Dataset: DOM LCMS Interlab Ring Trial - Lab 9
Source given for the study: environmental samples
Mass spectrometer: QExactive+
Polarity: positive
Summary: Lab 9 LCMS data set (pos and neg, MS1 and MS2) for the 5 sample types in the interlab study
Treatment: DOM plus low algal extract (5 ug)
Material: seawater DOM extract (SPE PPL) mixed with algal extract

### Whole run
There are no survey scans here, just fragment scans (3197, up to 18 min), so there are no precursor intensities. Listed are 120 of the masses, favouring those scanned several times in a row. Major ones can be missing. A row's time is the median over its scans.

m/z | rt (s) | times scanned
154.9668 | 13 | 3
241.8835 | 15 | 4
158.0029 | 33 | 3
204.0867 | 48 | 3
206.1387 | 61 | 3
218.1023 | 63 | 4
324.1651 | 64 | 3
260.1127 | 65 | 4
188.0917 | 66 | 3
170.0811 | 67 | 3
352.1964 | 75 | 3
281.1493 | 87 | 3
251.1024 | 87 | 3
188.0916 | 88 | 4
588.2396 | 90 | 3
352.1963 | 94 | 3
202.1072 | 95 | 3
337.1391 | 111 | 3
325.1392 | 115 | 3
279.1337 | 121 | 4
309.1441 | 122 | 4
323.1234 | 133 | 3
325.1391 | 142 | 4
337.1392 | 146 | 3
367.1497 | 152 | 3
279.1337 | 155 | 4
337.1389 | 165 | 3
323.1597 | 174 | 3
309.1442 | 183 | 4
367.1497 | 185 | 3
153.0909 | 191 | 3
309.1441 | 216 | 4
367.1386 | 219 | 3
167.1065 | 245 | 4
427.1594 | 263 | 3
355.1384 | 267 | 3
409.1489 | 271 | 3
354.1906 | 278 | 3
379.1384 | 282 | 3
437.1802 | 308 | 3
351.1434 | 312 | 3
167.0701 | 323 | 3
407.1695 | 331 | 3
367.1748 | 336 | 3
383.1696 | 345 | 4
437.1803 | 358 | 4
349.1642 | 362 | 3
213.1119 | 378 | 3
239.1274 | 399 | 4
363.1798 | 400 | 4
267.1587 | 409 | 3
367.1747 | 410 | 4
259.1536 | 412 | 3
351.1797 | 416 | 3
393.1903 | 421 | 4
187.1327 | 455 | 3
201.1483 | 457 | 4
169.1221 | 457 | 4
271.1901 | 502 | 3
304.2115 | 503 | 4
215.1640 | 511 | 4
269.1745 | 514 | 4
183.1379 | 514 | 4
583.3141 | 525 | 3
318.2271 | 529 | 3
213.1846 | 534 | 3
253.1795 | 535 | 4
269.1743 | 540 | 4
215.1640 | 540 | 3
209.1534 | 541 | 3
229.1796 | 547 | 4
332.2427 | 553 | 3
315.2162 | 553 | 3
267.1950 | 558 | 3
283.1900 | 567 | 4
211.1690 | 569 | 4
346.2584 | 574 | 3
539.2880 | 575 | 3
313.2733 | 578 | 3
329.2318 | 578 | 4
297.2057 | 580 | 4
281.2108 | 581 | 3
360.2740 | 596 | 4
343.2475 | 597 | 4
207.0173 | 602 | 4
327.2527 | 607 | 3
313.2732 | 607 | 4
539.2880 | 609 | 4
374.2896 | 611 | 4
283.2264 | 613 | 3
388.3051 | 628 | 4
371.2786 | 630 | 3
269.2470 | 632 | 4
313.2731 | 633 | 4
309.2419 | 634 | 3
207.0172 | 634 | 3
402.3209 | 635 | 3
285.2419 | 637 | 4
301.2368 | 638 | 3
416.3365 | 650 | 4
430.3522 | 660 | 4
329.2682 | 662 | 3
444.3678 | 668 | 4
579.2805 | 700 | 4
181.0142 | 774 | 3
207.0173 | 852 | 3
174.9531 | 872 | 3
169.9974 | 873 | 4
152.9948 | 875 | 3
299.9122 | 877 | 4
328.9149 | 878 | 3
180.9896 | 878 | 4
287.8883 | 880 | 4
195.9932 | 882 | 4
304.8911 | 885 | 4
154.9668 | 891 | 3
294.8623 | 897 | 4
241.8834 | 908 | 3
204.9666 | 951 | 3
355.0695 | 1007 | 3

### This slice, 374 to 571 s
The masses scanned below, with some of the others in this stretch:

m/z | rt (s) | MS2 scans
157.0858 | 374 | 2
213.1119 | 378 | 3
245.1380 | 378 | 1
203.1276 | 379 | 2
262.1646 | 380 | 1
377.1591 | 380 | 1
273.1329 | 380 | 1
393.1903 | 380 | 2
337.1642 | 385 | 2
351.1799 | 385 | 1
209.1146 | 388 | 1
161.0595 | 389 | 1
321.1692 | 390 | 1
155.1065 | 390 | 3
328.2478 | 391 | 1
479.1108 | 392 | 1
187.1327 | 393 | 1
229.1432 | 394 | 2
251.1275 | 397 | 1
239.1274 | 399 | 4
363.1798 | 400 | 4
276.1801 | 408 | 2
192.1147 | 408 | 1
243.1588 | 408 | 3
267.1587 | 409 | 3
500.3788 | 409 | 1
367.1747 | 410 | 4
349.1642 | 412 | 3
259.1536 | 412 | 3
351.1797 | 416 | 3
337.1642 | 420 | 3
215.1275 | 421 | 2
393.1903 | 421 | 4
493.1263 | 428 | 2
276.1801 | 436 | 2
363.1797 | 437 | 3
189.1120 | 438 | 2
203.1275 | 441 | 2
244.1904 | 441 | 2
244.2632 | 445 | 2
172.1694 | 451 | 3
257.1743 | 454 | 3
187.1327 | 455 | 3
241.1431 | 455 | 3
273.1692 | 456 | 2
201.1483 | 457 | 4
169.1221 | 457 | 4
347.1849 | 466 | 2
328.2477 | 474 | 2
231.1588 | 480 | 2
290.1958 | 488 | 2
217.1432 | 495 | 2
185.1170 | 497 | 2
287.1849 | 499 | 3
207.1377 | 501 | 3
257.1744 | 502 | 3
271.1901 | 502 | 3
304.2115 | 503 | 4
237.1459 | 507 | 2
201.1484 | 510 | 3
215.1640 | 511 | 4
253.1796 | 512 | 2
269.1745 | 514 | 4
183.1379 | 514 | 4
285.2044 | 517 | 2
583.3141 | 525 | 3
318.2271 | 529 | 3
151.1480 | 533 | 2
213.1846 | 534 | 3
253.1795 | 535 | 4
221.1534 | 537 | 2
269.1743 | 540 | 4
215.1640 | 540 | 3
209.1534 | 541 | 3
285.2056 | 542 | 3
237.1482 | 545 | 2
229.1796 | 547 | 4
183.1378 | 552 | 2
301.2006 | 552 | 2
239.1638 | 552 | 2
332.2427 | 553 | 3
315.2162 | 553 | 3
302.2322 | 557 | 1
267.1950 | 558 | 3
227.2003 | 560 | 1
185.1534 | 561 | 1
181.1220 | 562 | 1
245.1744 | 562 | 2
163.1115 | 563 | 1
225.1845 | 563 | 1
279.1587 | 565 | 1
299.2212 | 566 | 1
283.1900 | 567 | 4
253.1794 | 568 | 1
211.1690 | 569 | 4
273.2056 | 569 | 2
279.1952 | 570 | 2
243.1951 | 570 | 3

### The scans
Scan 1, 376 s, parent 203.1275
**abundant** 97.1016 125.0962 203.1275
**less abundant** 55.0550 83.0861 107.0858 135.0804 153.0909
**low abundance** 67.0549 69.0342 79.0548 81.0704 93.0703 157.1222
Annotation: [M+H]+ of C10H18O4; a weak lead is COC(=O)CCCCCCCC(=O)O or something close to it.
Possible structures for C10H18O4 [M+H]+ (probability): 0.39 COC(=O)CCCCCCCC(=O)O | 0.09 Sebacic acid, O=C(O)CCCCCCCCC(=O)O | 0.52 something else
Peak formulas, by exact mass: 55.0550 C4H7+ loss of C6H12O4 | 67.0549 C5H7+ loss of C5H12O4 | 69.0342 C4H5O+ loss of C6H14O3 | 79.0548 C6H7+ | 81.0704 C6H9+ loss of C4H10O4 | 83.0861 C6H11+ loss of C4H8O4 | 93.0703 C7H9+ | 97.1016 C7H13+ loss of C3H6O4 | 107.0858 C8H11+ | 125.0962 C8H13O+ loss of C2H6O3 | 135.0804 C9H11O+ | 153.0909 C9H13O2+ | 157.1222 C9H17O2+ loss of CH2O2 | 203.1275 C10H19O4+ (precursor)

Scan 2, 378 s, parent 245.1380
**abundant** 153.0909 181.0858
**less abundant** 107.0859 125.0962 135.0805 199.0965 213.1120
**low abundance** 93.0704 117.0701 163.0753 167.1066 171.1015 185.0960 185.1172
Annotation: [M+H]+ of C12H20O5; a weak lead is dimethyl 4-oxodecanedioate, COC(=O)CCCCCC(=O)CCC(=O)OC or something close to it.
Possible structures for C12H20O5 [M+H]+ (probability): 0.38 dimethyl 4-oxodecanedioate, COC(=O)CCCCCC(=O)CCC(=O)OC | 0.04 dimethyl 5-oxodecanedioate, COC(=O)CCCCC(=O)CCCC(=O)OC | 0.03 dimethyl 2-(3-oxobutyl)hexanedioate, COC(=O)CCCC(CCC(C)=O)C(=O)OC | 0.55 something else
Peak formulas, by exact mass: 93.0704 C7H9+ loss of C5H12O5 | 107.0859 C8H11+ loss of C4H10O5 | 125.0962 C8H13O+ loss of C4H8O4 | 135.0805 C9H11O+ | 153.0909 C9H13O2+ loss of C3H8O3 | 163.0753 C10H11O2+ | 167.1066 C10H15O2+ loss of C2H6O3 | 171.1015 C9H15O3+ loss of C3H6O2 | 181.0858 C10H13O3+ | 185.1172 C10H17O3+ loss of C2H4O2 | 199.0965 C10H15O4+ loss of C2H6O | 213.1120 C11H17O4+ loss of CH4O

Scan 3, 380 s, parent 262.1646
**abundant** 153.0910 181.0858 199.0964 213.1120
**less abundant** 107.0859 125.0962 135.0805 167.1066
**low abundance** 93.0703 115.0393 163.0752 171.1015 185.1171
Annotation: Appears at about the same time as scan 2, and together they fit one molecule, C12H20O5, as [M+H]+ there and [M+NH4]+ here. So this ion is probably C12H24NO5+.
Possible structures for C12H20O5 [M+NH4]+ (probability): 0.42 dimethyl 4-oxodecanedioate, COC(=O)CCCCCC(=O)CCC(=O)OC | 0.04 dimethyl 5-oxodecanedioate, COC(=O)CCCCC(=O)CCCC(=O)OC | 0.54 something else
Peak formulas, by exact mass: 107.0859 C8H11+ | 125.0962 C8H13O+ loss of C4H11NO4 | 135.0805 C9H11O+ | 153.0910 C9H13O2+ | 167.1066 C10H15O2+ | 181.0858 C10H13O3+ | 185.1171 C10H17O3+ loss of C2H7NO2 | 199.0964 C10H15O4+ | 213.1120 C11H17O4+

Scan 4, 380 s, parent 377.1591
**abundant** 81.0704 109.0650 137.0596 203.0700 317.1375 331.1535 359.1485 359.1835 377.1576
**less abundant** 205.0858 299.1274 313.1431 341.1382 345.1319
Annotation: Precursor loses 2 H2O to 341.1382, CH2O2 + H2O to 313.1431. By mass alone: 109.0650 C7H9O+, 81.0704 C6H9+. No formula scored well. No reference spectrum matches.

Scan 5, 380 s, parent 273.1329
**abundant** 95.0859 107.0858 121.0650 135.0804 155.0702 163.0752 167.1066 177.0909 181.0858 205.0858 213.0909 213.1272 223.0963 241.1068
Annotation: Ion C13H21O6+, likely [M+H]+ of C13H20O6; structure open.
Peak formulas, by exact mass: 95.0859 C7H11+ loss of C6H10O6 | 107.0858 C8H11+ loss of C5H10O6 | 121.0650 C8H9O+ loss of C5H12O5 | 135.0804 C9H11O+ loss of C4H10O5 | 155.0702 C8H11O3+ loss of C5H10O3 | 163.0752 C10H11O2+ | 167.1066 C10H15O2+ loss of C3H6O4 | 177.0909 C11H13O2+ | 181.0858 C10H13O3+ loss of C3H8O3 | 205.0858 C12H13O3+ | 223.0963 C12H15O4+ | 241.1068 C12H17O5+ loss of CH4O

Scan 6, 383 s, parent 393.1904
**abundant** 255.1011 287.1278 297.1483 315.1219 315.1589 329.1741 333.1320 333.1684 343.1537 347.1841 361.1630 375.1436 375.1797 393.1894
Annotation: Ion C21H29O7+, likely [M+H]+ of C21H28O7; structure open.

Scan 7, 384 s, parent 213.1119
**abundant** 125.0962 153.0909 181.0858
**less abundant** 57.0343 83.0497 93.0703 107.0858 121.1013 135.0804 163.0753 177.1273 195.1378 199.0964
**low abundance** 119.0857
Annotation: Ion C11H17O4+, likely [M+H]+ of C11H16O4; structure open.
Peak formulas, by exact mass: 57.0343 C3H5O+ loss of C8H12O3 | 83.0497 C5H7O+ loss of C6H10O3 | 93.0703 C7H9+ loss of C4H8O4 | 107.0858 C8H11+ loss of C3H6O4 | 119.0857 C9H11+ loss of C2H6O4 | 121.1013 C9H13+ loss of C2H4O4 | 125.0962 C8H13O+ loss of C3H4O3 | 135.0804 C9H11O+ loss of C2H6O3 | 153.0909 C9H13O2+ loss of C2H4O2 | 163.0753 C10H11O2+ | 181.0858 C10H13O3+ loss of CH4O | 199.0964 C10H15O4+ loss of CH2

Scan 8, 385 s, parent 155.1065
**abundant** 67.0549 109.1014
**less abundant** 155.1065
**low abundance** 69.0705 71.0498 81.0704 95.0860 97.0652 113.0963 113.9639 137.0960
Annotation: Composition C9H15O2+; not identified further. This scan alone may not settle the call.
Peak formulas, by exact mass: 67.0549 C5H7+ loss of C4H8O2 | 69.0705 C5H9+ loss of C4H6O2 | 81.0704 C6H9+ loss of C3H6O2 | 95.0860 C7H11+ loss of C2H4O2 | 109.1014 C8H13+ loss of CH2O2 | 137.0960 C9H13O+ loss of H2O | 155.1065 C9H15O2+ (precursor)

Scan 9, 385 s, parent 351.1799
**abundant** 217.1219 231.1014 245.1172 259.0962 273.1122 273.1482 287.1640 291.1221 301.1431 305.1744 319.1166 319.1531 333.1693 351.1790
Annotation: Ion C19H27O6+, likely [M+H]+ of C19H26O6; structure open.
Peak formulas, by exact mass: 217.1219 C14H17O2+ loss of C5H10O4 | 231.1014 C14H15O3+ loss of C5H12O3 | 245.1172 C15H17O3+ loss of C4H10O3 | 273.1122 C16H17O4+ | 287.1640 C18H23O3+ loss of CH2O2 + H2O | 351.1790 C19H27O6+ (precursor)

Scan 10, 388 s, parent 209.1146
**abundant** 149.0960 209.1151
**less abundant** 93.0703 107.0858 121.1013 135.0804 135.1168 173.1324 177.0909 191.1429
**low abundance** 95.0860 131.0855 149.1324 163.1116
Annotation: Ion C10H18NaO3+, likely [M+Na]+ of C10H18O3; structure open.
Peak formulas, by exact mass: 93.0703 C7H9+ | 95.0860 C7H11+ loss of C3H7NaO3 | 107.0858 C8H11+ | 121.1013 C9H13+ | 131.0855 C10H11+ | 135.0804 C9H11O+ | 135.1168 C10H15+ | 149.0960 C10H13O+ | 209.1151 C10H18NaO3+ (precursor)

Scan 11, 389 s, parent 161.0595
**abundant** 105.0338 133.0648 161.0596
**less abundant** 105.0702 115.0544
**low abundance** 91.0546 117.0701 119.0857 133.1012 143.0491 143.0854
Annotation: [M+H-H2O]+ of C10H10O3, probably 3-Benzoylpropionic acid, O=C(O)CCC(=O)c1ccccc1.
Possible structures for C10H10O3 [M+H-H2O]+ (probability): 0.80 3-Benzoylpropionic acid, O=C(O)CCC(=O)c1ccccc1 | 0.20 something else
Peak formulas, by exact mass: 105.0338 C7H5O+ benzoyl | 105.0702 C8H9+ loss of C2O2 | 115.0544 C9H7+ loss of CH2O2 | 117.0701 C9H9+ loss of CO2 | 133.0648 C9H9O+ loss of CO | 161.0596 C10H9O2+ (precursor)

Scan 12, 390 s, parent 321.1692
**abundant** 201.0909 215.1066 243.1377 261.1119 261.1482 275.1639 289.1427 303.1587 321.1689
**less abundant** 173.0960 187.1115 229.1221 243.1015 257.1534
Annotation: Ion C18H25O5+, likely [M+H]+ of C18H24O5; structure open.
Peak formulas, by exact mass: 173.0960 C12H13O+ loss of C6H12O4 | 187.1115 C13H15O+ loss of C5H10O4 | 201.0909 C13H13O2+ loss of C5H12O3 | 215.1066 C14H15O2+ loss of C4H10O3 | 229.1221 C15H17O2+ loss of C3H8O3 | 243.1015 C15H15O3+ | 243.1377 C16H19O2+ loss of C2H6O3 | 257.1534 C17H21O2+ loss of CH2O2 + H2O | 261.1119 C15H17O4+ loss of C3H8O | 261.1482 C16H21O3+ loss of C2H4O2 | 275.1639 C17H23O3+ loss of CH2O2 | 321.1689 C18H25O5+ (precursor)

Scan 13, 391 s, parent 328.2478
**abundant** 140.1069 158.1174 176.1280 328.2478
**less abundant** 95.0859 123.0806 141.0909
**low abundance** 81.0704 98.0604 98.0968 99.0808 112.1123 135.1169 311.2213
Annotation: [M+H]+ of C18H33NO4; probably CC(C)CC1NC(=O)CCCCCCCC(C)OC(=O)CC1O or a near isomer.
Possible structures for C18H33NO4 [M+H]+ (probability): 0.16 CC(C)CC1NC(=O)CCCCCCCC(C)OC(=O)CC1O | 0.84 something else
Peak formulas, by exact mass: 81.0704 C6H9+ | 95.0859 C7H11+ | 98.0604 C5H8NO+ | 98.0968 C6H12N+ | 99.0808 C6H11O+ | 112.1123 C7H14N+ | 123.0806 C8H11O+ | 135.1169 C10H15+ loss of C8H19NO4 | 140.1069 C8H14NO+ loss of C10H20O3 | 141.0909 C8H13O2+ loss of C10H21NO2 | 158.1174 C8H16NO2+ loss of C10H18O2 | 176.1280 C8H18NO3+ loss of C10H16O | 328.2478 C18H34NO4+ (precursor)

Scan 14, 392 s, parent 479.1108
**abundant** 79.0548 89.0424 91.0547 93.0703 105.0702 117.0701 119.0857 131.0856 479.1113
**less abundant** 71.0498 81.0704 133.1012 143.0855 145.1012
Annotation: By mass alone: 145.1012 C11H13+, 143.0855 C11H11+, 133.1012 C10H13+, 131.0856 C10H11+, 119.0857 C9H11+, 117.0701 C9H9+, 105.0702 C8H9+, 93.0703 C7H9+, 91.0547 C7H7+, 81.0704 C6H9+, 79.0548 C6H7+, 71.0498 C4H7O+. Often a marker: 91.0547 (benzyl or tropylium); isomers are possible. Candidate ion formulas, none certain: C21H23N2O9S+, score 0.20. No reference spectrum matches.

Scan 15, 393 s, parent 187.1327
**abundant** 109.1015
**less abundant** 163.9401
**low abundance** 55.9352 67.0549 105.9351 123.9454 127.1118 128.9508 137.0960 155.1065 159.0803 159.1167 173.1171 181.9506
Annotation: Appears at about the same time as scan 10, and together they fit one molecule, C10H18O3, as [M+Na]+ there and [M+H]+ here. That would make the ion C10H19O3+.
Peak formulas, by exact mass: 67.0549 C5H7+ loss of C5H12O3 | 109.1015 C8H13+ loss of C2H6O3 | 127.1118 C8H15O+ loss of C2H4O2 | 137.0960 C9H13O+ | 155.1065 C9H15O2+ loss of CH4O | 173.1171 C9H17O3+ loss of CH2

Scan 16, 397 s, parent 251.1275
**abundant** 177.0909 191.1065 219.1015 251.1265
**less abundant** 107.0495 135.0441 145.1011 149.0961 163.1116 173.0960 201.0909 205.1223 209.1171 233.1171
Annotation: Precursor loses H2O to 233.1171, CH4O to 219.1015, C2H2O to 209.1171, C2H4O2 to 191.1065. By mass alone: 173.0960 C12H13O+, 149.0961 C10H13O+, 145.1011 C11H13+, 107.0495 C7H7O+. No formula scored well. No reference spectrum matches.

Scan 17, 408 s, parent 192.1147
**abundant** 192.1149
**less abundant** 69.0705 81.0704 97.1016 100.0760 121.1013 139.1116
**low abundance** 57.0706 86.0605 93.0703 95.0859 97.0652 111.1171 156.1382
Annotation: Precursor loses HCl to 156.1382. By mass alone: 156.1382 C9H18NO+, 139.1116 C9H15O+, 121.1013 C9H13+, 111.1171 C8H15+, 100.0760 C5H10NO+, 97.1016 C7H13+, 97.0652 C6H9O+, 95.0859 C7H11+, 93.0703 C7H9+, 86.0605 C4H8NO+, 81.0704 C6H9+. No formula scored well. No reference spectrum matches.

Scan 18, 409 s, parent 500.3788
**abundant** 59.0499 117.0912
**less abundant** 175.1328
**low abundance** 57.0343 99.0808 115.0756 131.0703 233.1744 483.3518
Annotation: [M+NH4]+ of C24H50O9, probably PPG (8), CC(O)COC(C)COC(C)COC(C)COC(C)COC(C)COC(C)COC(C)CO.
Possible structures for C24H50O9 [M+NH4]+ (probability): 0.72 PPG (8), CC(O)COC(C)COC(C)COC(C)COC(C)COC(C)COC(C)COC(C)CO | 0.06 CC(O)COC(C)COC(C)COC(C)COCC(C)OCC(C)OCC(C)OCC(C)O | 0.22 something else
Peak formulas, by exact mass: 57.0343 C3H5O+ | 59.0499 C3H7O+ | 117.0912 C6H13O2+ | 175.1328 C9H19O3+ | 233.1744 C12H25O4+

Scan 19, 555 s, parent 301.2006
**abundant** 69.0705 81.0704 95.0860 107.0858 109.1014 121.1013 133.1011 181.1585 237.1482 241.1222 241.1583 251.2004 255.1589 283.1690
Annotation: Composition C16H29O5+; not identified further. This ion alone may not settle the call.
Peak formulas, by exact mass: 69.0705 C5H9+ | 81.0704 C6H9+ | 95.0860 C7H11+ | 107.0858 C8H11+ loss of C8H18O5 | 109.1014 C8H13+ loss of C8H16O5 | 121.1013 C9H13+ loss of C7H16O5 | 133.1011 C10H13+ | 181.1585 C12H21O+ loss of C4H8O4 | 237.1482 C14H21O3+ | 255.1589 C14H23O4+ loss of C2H6O

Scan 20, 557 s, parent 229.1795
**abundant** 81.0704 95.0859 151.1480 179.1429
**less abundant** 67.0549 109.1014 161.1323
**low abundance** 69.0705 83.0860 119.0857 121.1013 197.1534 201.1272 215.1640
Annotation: Ion C13H25O3+, likely [M+H]+ of C13H24O3; structure open.
Peak formulas, by exact mass: 67.0549 C5H7+ loss of C8H18O3 | 69.0705 C5H9+ loss of C8H16O3 | 81.0704 C6H9+ loss of C7H16O3 | 83.0860 C6H11+ loss of C7H14O3 | 95.0859 C7H11+ loss of C6H14O3 | 109.1014 C8H13+ loss of C5H12O3 | 119.0857 C9H11+ | 121.1013 C9H13+ | 151.1480 C11H19+ loss of C2H6O3 | 161.1323 C12H17+ | 179.1429 C12H19O+ | 197.1534 C12H21O2+ loss of CH4O | 215.1640 C12H23O3+ loss of CH2

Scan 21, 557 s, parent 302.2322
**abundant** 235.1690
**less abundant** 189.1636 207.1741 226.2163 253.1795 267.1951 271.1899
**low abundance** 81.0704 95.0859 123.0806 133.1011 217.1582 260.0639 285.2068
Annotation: Ion C16H32NO4+, likely [M+NH4]+ of C16H28O4; structure open.
Peak formulas, by exact mass: 81.0704 C6H9+ | 95.0859 C7H11+ | 123.0806 C8H11O+ | 133.1011 C10H13+ | 189.1636 C14H21+ | 207.1741 C14H23O+ | 226.2163 C14H28NO+ loss of C2H4O3 | 235.1690 C15H23O2+ | 253.1795 C15H25O3+ | 285.2068 C16H29O4+ loss of NH3

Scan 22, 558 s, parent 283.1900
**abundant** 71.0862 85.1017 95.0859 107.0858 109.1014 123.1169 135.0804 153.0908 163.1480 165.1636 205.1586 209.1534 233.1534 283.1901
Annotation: Composition C16H27O4+; not identified further.
Peak formulas, by exact mass: 71.0862 C5H11+ | 85.1017 C6H13+ loss of C10H14O4 | 95.0859 C7H11+ loss of C9H16O4 | 107.0858 C8H11+ loss of C8H16O4 | 109.1014 C8H13+ loss of C8H14O4 | 123.1169 C9H15+ loss of C7H12O4 | 135.0804 C9H11O+ loss of C7H16O3 | 153.0908 C9H13O2+ loss of C7H14O2 | 163.1480 C12H19+ loss of C4H8O4 | 165.1636 C12H21+ loss of C4H6O4 | 205.1586 C14H21O+ loss of C2H6O3 | 209.1534 C13H21O2+ loss of C3H6O2 | 233.1534 C15H21O2+ | 283.1901 C16H27O4+ (precursor)

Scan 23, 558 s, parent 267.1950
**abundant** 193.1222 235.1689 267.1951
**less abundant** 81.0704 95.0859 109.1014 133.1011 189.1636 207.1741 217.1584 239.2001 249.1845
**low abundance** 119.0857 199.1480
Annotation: Comes out with scan 21, and together they fit one molecule, C16H28O4, as [M+NH4]+ there and [M+H-H2O]+ here. That would make the ion C16H27O3+.
Peak formulas, by exact mass: 81.0704 C6H9+ loss of C10H18O3 | 95.0859 C7H11+ loss of C9H16O3 | 109.1014 C8H13+ loss of C8H14O3 | 119.0857 C9H11+ loss of C7H16O3 | 133.1011 C10H13+ loss of C6H14O3 | 189.1636 C14H21+ loss of C2H6O3 | 193.1222 C12H17O2+ loss of C4H10O | 199.1480 C15H19+ | 207.1741 C14H23O+ loss of C2H4O2 | 217.1584 C15H21O+ | 235.1689 C15H23O2+ loss of CH4O | 239.2001 C15H27O2+ loss of CO | 249.1845 C16H25O2+ loss of H2O | 267.1951 C16H27O3+ (precursor)

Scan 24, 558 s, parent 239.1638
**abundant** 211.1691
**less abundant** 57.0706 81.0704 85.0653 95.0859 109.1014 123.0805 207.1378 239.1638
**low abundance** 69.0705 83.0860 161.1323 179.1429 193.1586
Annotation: Composition C14H23O3+; not identified further.
Peak formulas, by exact mass: 57.0706 C4H9+ loss of C10H14O3 | 69.0705 C5H9+ loss of C9H14O3 | 81.0704 C6H9+ loss of C8H14O3 | 83.0860 C6H11+ loss of C8H12O3 | 85.0653 C5H9O+ loss of C9H14O2 | 95.0859 C7H11+ loss of C7H12O3 | 109.1014 C8H13+ loss of C6H10O3 | 123.0805 C8H11O+ loss of C6H12O2 | 161.1323 C12H17+ loss of C2H6O3 | 179.1429 C12H19O+ loss of C2H4O2 | 193.1586 C13H21O+ loss of CH2O2 | 207.1378 C13H19O2+ loss of CH4O | 211.1691 C13H23O2+ loss of CO | 239.1638 C14H23O3+ (precursor)

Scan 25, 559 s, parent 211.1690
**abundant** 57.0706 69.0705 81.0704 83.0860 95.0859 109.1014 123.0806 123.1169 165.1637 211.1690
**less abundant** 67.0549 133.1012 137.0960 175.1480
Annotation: Composition C13H23O2+; not identified further.
Peak formulas, by exact mass: 57.0706 C4H9+ loss of C9H14O2 | 67.0549 C5H7+ loss of C8H16O2 | 69.0705 C5H9+ loss of C8H14O2 | 81.0704 C6H9+ loss of C7H14O2 | 83.0860 C6H11+ loss of C7H12O2 | 95.0859 C7H11+ loss of C6H12O2 | 109.1014 C8H13+ loss of C5H10O2 | 123.0806 C8H11O+ loss of C5H12O | 123.1169 C9H15+ loss of C4H8O2 | 133.1012 C10H13+ | 137.0960 C9H13O+ loss of C4H10O | 165.1637 C12H21+ loss of CH2O2 | 175.1480 C13H19+ loss of 2 H2O | 211.1690 C13H23O2+ (precursor)

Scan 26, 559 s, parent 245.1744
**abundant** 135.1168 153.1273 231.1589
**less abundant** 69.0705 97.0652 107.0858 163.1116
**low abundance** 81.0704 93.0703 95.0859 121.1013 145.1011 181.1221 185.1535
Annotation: Ion C13H25O4+, likely [M+H]+ of C13H24O4; structure open.
Possible structures for C13H24O4 [M+H]+ (probability): 0.14 Dimethyl undecanedioate, COC(=O)CCCCCCCCCC(=O)OC | 0.04 12-methoxy-12-oxododecanoic acid, COC(=O)CCCCCCCCCCC(=O)O | 0.82 something else
Peak formulas, by exact mass: 69.0705 C5H9+ loss of C8H16O4 | 81.0704 C6H9+ loss of C7H16O4 | 93.0703 C7H9+ | 95.0859 C7H11+ loss of C6H14O4 | 97.0652 C6H9O+ loss of C7H16O3 | 107.0858 C8H11+ | 121.1013 C9H13+ | 135.1168 C10H15+ | 145.1011 C11H13+ | 153.1273 C10H17O+ loss of C3H8O3 | 163.1116 C11H15O+ | 181.1221 C11H17O2+ | 185.1535 C11H21O2+ loss of C2H4O2 | 231.1589 C12H23O4+ loss of CH2

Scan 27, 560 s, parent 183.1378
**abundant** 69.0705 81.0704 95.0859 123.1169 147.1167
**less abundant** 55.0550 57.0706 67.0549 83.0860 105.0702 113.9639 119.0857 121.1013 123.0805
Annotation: Composition C11H19O2+; not identified further.
Peak formulas, by exact mass: 55.0550 C4H7+ loss of C7H12O2 | 57.0706 C4H9+ loss of C7H10O2 | 67.0549 C5H7+ loss of C6H12O2 | 69.0705 C5H9+ loss of C6H10O2 | 81.0704 C6H9+ loss of C5H10O2 | 83.0860 C6H11+ loss of C5H8O2 | 95.0859 C7H11+ loss of C4H8O2 | 105.0702 C8H9+ | 119.0857 C9H11+ | 121.1013 C9H13+ loss of C2H6O2 | 123.0805 C8H11O+ loss of C3H8O | 123.1169 C9H15+ loss of C2H4O2 | 147.1167 C11H15+ loss of 2 H2O

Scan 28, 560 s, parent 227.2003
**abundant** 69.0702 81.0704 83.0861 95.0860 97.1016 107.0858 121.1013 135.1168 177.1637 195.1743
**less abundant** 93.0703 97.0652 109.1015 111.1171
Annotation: Composition C14H27O2+; not identified further. Class: Fatty Acyls.
Peak formulas, by exact mass: 69.0702 C5H9+ loss of C9H18O2 | 81.0704 C6H9+ loss of C8H18O2 | 83.0861 C6H11+ loss of C8H16O2 | 93.0703 C7H9+ | 95.0860 C7H11+ loss of C7H16O2 | 97.0652 C6H9O+ loss of C8H18O | 97.1016 C7H13+ loss of C7H14O2 | 107.0858 C8H11+ | 109.1015 C8H13+ loss of C6H14O2 | 111.1171 C8H15+ loss of C6H12O2 | 121.1013 C9H13+ | 177.1637 C13H21+ | 195.1743 C13H23O+ loss of CH4O

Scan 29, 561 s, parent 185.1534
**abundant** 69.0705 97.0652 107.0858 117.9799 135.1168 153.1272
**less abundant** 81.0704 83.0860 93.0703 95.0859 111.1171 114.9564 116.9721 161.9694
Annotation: Composition C11H21O2+; not identified further.
Peak formulas, by exact mass: 69.0705 C5H9+ loss of C6H12O2 | 81.0704 C6H9+ loss of C5H12O2 | 83.0860 C6H11+ loss of C5H10O2 | 93.0703 C7H9+ | 95.0859 C7H11+ loss of C4H10O2 | 97.0652 C6H9O+ loss of C5H12O | 107.0858 C8H11+ | 111.1171 C8H15+ loss of C3H6O2 | 135.1168 C10H15+ | 153.1272 C10H17O+ loss of CH4O

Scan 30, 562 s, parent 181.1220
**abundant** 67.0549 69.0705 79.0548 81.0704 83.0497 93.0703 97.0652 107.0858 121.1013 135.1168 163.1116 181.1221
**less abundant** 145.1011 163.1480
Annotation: Composition C11H17O2+; not identified further.
Peak formulas, by exact mass: 67.0549 C5H7+ loss of C6H10O2 | 69.0705 C5H9+ loss of C6H8O2 | 79.0548 C6H7+ loss of C5H10O2 | 81.0704 C6H9+ loss of C5H8O2 | 83.0497 C5H7O+ loss of C6H10O | 93.0703 C7H9+ loss of C4H8O2 | 97.0652 C6H9O+ loss of C5H8O | 107.0858 C8H11+ loss of C3H6O2 | 121.1013 C9H13+ loss of C2H4O2 | 135.1168 C10H15+ loss of CH2O2 | 145.1011 C11H13+ loss of 2 H2O | 163.1116 C11H15O+ loss of H2O | 181.1221 C11H17O2+ (precursor)

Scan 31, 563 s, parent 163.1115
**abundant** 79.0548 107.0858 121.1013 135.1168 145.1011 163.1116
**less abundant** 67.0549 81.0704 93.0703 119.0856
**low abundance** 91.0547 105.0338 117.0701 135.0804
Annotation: Composition C11H15O+; not identified further. Possibly formed in the source.
Peak formulas, by exact mass: 67.0549 C5H7+ loss of C6H8O | 79.0548 C6H7+ loss of C5H8O | 81.0704 C6H9+ loss of C5H6O | 91.0547 C7H7+ loss of C4H8O | 93.0703 C7H9+ loss of C4H6O | 105.0338 C7H5O+ loss of C4H10 | 107.0858 C8H11+ loss of C3H4O | 117.0701 C9H9+ loss of C2H6O | 119.0856 C9H11+ loss of C2H4O | 121.1013 C9H13+ loss of C2H2O | 135.0804 C9H11O+ loss of C2H4 | 135.1168 C10H15+ loss of CO | 145.1011 C11H13+ loss of H2O | 163.1116 C11H15O+ (precursor)

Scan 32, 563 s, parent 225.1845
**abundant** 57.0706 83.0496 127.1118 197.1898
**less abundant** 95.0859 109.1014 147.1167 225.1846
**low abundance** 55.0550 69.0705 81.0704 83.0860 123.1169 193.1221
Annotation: Composition C14H25O2+; not identified further.
Peak formulas, by exact mass: 55.0550 C4H7+ loss of C10H18O2 | 57.0706 C4H9+ loss of C10H16O2 | 69.0705 C5H9+ loss of C9H16O2 | 81.0704 C6H9+ loss of C8H16O2 | 83.0496 C5H7O+ loss of C9H18O | 83.0860 C6H11+ loss of C8H14O2 | 95.0859 C7H11+ loss of C7H14O2 | 109.1014 C8H13+ loss of C6H12O2 | 123.1169 C9H15+ loss of C5H10O2 | 127.1118 C8H15O+ loss of C6H10O | 147.1167 C11H15+ | 197.1898 C13H25O+ loss of CO | 225.1846 C14H25O2+ (precursor)

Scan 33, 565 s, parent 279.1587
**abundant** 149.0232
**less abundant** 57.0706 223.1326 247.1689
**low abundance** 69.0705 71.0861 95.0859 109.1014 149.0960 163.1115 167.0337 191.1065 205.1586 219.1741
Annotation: Ion C16H23O4+, likely [M+H]+ of C16H22O4; structure open. Class: Benzene and substituted derivatives.
Possible structures for C16H22O4 [M+H]+ (probability): 0.27 MEHP, CCCCC(CC)COC(=O)c1ccccc1C(=O)O | 0.16 Dibutyl phthalate, CCCCOC(=O)c1ccccc1C(=O)OCCCC | 0.14 Octyl hydrogen phthalate, CCCCCCCCOC(=O)c1ccccc1C(=O)O | 0.10 Diisobutyl phthalate, CC(C)COC(=O)c1ccccc1C(=O)OCC(C)C | 0.03 2-octan-2-yloxycarbonylbenzoic acid, CCCCCCC(C)OC(=O)c1ccccc1C(=O)O | 0.30 something else
Peak formulas, by exact mass: 57.0706 C4H9+ | 69.0705 C5H9+ | 71.0861 C5H11+ | 95.0859 C7H11+ loss of C9H12O4 | 109.1014 C8H13+ loss of C8H10O4 | 149.0232 C8H5O3+ loss of C8H18O | 149.0960 C10H13O+ loss of C6H10O3 | 163.1115 C11H15O+ loss of C5H8O3 | 167.0337 C8H7O4+ loss of C8H16 | 191.1065 C12H15O2+ loss of C4H8O2 | 205.1586 C14H21O+ loss of C2H2O3 | 223.1326 C13H19O3+ loss of C3H4O

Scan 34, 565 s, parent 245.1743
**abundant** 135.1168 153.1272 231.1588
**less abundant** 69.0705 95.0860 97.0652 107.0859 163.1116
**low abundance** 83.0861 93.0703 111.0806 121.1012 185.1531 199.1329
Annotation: Ion C13H25O4+, likely [M+H]+ of C13H24O4; structure open. Class: Fatty Acyls.
Possible structures for C13H24O4 [M+H]+ (probability): 0.14 Dimethyl undecanedioate, COC(=O)CCCCCCCCCC(=O)OC | 0.04 12-methoxy-12-oxododecanoic acid, COC(=O)CCCCCCCCCCC(=O)O | 0.82 something else
Peak formulas, by exact mass: 69.0705 C5H9+ loss of C8H16O4 | 83.0861 C6H11+ loss of C7H14O4 | 93.0703 C7H9+ | 95.0860 C7H11+ loss of C6H14O4 | 97.0652 C6H9O+ loss of C7H16O3 | 107.0859 C8H11+ | 111.0806 C7H11O+ loss of C6H14O3 | 121.1012 C9H13+ | 135.1168 C10H15+ | 153.1272 C10H17O+ loss of C3H8O3 | 163.1116 C11H15O+ | 185.1531 C11H21O2+ loss of C2H4O2 | 199.1329 C11H19O3+ loss of C2H6O | 231.1588 C12H23O4+ loss of CH2

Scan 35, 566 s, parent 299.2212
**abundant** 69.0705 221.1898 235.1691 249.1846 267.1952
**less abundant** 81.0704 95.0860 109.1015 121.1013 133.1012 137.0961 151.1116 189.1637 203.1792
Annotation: Ion C17H31O4+, likely [M+H]+ of C17H30O4; structure open.
Peak formulas, by exact mass: 69.0705 C5H9+ | 81.0704 C6H9+ | 95.0860 C7H11+ | 109.1015 C8H13+ loss of C9H18O4 | 121.1013 C9H13+ loss of C8H18O4 | 133.1012 C10H13+ | 137.0961 C9H13O+ loss of C8H18O3 | 151.1116 C10H15O+ loss of C7H16O3 | 189.1637 C14H21+ | 203.1792 C15H23+ | 221.1898 C15H25O+ loss of C2H6O3 | 235.1691 C15H23O2+ | 249.1846 C16H25O2+ | 267.1952 C16H27O3+ loss of CH4O

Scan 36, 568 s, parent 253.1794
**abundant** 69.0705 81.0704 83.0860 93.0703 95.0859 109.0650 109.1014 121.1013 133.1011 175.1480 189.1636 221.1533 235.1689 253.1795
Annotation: Composition C15H25O3+; not identified further.
Peak formulas, by exact mass: 69.0705 C5H9+ loss of C10H16O3 | 81.0704 C6H9+ loss of C9H16O3 | 83.0860 C6H11+ loss of C9H14O3 | 93.0703 C7H9+ loss of C8H16O3 | 95.0859 C7H11+ loss of C8H14O3 | 109.0650 C7H9O+ loss of C8H16O2 | 109.1014 C8H13+ loss of C7H12O3 | 121.1013 C9H13+ loss of C6H12O3 | 133.1011 C10H13+ loss of C5H12O3 | 175.1480 C13H19+ loss of C2H6O3 | 189.1636 C14H21+ loss of CH2O2 + H2O | 221.1533 C14H21O2+ loss of CH4O | 235.1689 C15H23O2+ loss of H2O | 253.1795 C15H25O3+ (precursor)

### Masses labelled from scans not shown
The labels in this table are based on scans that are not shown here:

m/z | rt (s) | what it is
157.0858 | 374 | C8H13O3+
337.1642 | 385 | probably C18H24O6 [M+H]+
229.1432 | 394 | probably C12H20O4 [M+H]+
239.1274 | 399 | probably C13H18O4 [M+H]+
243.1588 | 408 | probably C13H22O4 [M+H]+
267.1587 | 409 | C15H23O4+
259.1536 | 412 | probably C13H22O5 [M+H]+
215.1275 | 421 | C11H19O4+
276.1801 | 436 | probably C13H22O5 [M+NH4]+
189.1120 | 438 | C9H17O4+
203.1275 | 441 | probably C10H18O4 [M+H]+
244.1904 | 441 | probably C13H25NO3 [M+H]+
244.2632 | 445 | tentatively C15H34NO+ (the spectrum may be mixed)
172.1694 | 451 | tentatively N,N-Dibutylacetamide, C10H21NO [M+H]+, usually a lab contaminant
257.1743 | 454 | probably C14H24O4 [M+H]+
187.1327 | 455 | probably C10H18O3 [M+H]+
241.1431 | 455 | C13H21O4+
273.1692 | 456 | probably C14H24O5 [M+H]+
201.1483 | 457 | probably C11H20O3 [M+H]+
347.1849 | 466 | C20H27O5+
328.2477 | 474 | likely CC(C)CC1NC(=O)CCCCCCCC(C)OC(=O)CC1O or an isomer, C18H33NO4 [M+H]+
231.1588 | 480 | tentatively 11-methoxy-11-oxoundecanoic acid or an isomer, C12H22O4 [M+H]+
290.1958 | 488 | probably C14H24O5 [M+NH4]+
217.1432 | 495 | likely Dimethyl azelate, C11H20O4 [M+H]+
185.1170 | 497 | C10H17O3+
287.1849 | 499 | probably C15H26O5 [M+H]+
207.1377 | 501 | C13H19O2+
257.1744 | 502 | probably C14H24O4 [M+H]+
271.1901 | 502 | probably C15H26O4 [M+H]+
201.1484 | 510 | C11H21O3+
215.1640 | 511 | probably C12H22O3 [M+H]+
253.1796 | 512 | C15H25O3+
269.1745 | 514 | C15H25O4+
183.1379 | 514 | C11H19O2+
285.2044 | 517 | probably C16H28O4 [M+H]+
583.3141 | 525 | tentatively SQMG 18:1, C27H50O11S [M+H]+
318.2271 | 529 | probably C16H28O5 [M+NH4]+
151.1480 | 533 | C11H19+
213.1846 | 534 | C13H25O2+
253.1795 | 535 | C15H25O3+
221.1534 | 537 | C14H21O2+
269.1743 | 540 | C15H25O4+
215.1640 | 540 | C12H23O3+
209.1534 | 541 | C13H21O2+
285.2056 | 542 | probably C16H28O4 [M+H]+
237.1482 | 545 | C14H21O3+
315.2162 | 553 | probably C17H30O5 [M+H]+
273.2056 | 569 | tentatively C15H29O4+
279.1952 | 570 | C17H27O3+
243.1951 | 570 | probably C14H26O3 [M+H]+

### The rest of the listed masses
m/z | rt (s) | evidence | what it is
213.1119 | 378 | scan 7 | probably C11H16O4 [M+H]+
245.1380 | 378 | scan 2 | tentatively dimethyl 4-oxodecanedioate or an isomer, C12H20O5 [M+H]+
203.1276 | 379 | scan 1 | tentatively COC(=O)CCCCCCCC(=O)O or an isomer, C10H18O4 [M+H]+
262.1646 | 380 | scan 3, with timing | probably [M+NH4]+ of the molecule that gives 245.1380 (tentatively dimethyl 4-oxodecanedioate or an isomer)
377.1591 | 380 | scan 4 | not assigned
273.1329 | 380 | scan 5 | probably C13H20O6 [M+H]+
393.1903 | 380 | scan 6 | probably C21H28O7 [M+H]+
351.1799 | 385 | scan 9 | probably C19H26O6 [M+H]+
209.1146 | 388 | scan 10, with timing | probably [M+Na]+ of the molecule that gives 187.1327 (C10H18O3)
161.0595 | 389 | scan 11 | likely 3-Benzoylpropionic acid, C10H10O3 [M+H-H2O]+
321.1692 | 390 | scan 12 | probably C18H24O5 [M+H]+
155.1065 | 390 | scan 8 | probably C9H15O2+
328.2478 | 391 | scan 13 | likely CC(C)CC1NC(=O)CCCCCCCC(C)OC(=O)CC1O or an isomer, C18H33NO4 [M+H]+
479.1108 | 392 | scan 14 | not assigned
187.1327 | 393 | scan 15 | probably C10H18O3 [M+H]+
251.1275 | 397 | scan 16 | not assigned
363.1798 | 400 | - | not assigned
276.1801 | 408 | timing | probably [M+NH4]+ of the molecule that gives 259.1536 (C13H22O5)
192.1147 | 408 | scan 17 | not assigned
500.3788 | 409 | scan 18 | likely PPG (8), C24H50O9 [M+NH4]+, usually a lab contaminant
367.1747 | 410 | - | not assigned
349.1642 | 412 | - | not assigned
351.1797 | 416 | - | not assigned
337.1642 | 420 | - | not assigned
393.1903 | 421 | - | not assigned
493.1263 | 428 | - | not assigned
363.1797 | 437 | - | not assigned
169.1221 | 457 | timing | probably [M+H-H2O]+ of the molecule that gives 187.1327 (C10H18O3)
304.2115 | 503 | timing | probably [M+NH4]+ of the molecule that gives 287.1849 (C15H26O5)
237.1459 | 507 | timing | probably [M+Na]+ of the molecule that gives 215.1640 (C12H22O3)
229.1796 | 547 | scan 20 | probably C13H24O3 [M+H]+
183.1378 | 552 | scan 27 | C11H19O2+
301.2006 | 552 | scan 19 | probably C16H29O5+
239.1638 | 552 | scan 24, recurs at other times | C14H23O3+ (perhaps background, or a peak's tail)
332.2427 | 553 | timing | probably [M+NH4]+ of the molecule that gives 315.2162 (C17H30O5)
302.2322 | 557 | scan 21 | probably C16H28O4 [M+NH4]+
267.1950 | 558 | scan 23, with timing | probably [M+H-H2O]+ of the molecule that gives 302.2322 (C16H28O4)
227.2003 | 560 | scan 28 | C14H27O2+
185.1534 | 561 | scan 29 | C11H21O2+
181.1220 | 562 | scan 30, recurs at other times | C11H17O2+ (perhaps background, or a peak's tail)
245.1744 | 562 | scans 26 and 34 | probably C13H24O4 [M+H]+
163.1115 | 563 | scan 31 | C11H15O+
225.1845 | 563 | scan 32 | C14H25O2+
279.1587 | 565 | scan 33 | probably C16H22O4 [M+H]+
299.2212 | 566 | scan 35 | probably C17H30O4 [M+H]+, in a PEG-type series, so probably a contaminant
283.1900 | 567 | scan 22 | C16H27O4+
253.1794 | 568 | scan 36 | C15H25O3+
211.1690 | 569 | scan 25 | C13H23O2+, in a PEG-type series, so probably a contaminant

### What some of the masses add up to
- At 378 s, 2 masses probably come from one molecule, tentatively dimethyl 4-oxodecanedioate or an isomer (C12H20O5): 245.1380 [M+H]+ and 262.1646 [M+NH4]+.
- At 393 s, 2 masses probably come from one molecule, C10H18O3: 187.1327 [M+H]+ and 209.1146 [M+Na]+.
- At 412 s, 2 masses probably come from one molecule, C13H22O5: 259.1536 [M+H]+ and 276.1801 [M+NH4]+.
- At 455 s, 2 masses probably come from one molecule, C10H18O3: 187.1327 [M+H]+ and 169.1221 [M+H-H2O]+.
- At 499 s, 2 masses probably come from one molecule, C15H26O5: 287.1849 [M+H]+ and 304.2115 [M+NH4]+.
- At 511 s, 2 masses probably come from one molecule, C12H22O3: 215.1640 [M+H]+ and 237.1459 [M+Na]+.
- At 553 s, 2 masses probably come from one molecule, C17H30O5: 315.2162 [M+H]+ and 332.2427 [M+NH4]+.
- At 557 s, 2 masses probably come from one molecule, C16H28O4: 302.2322 [M+NH4]+ and 267.1950 [M+H-H2O]+.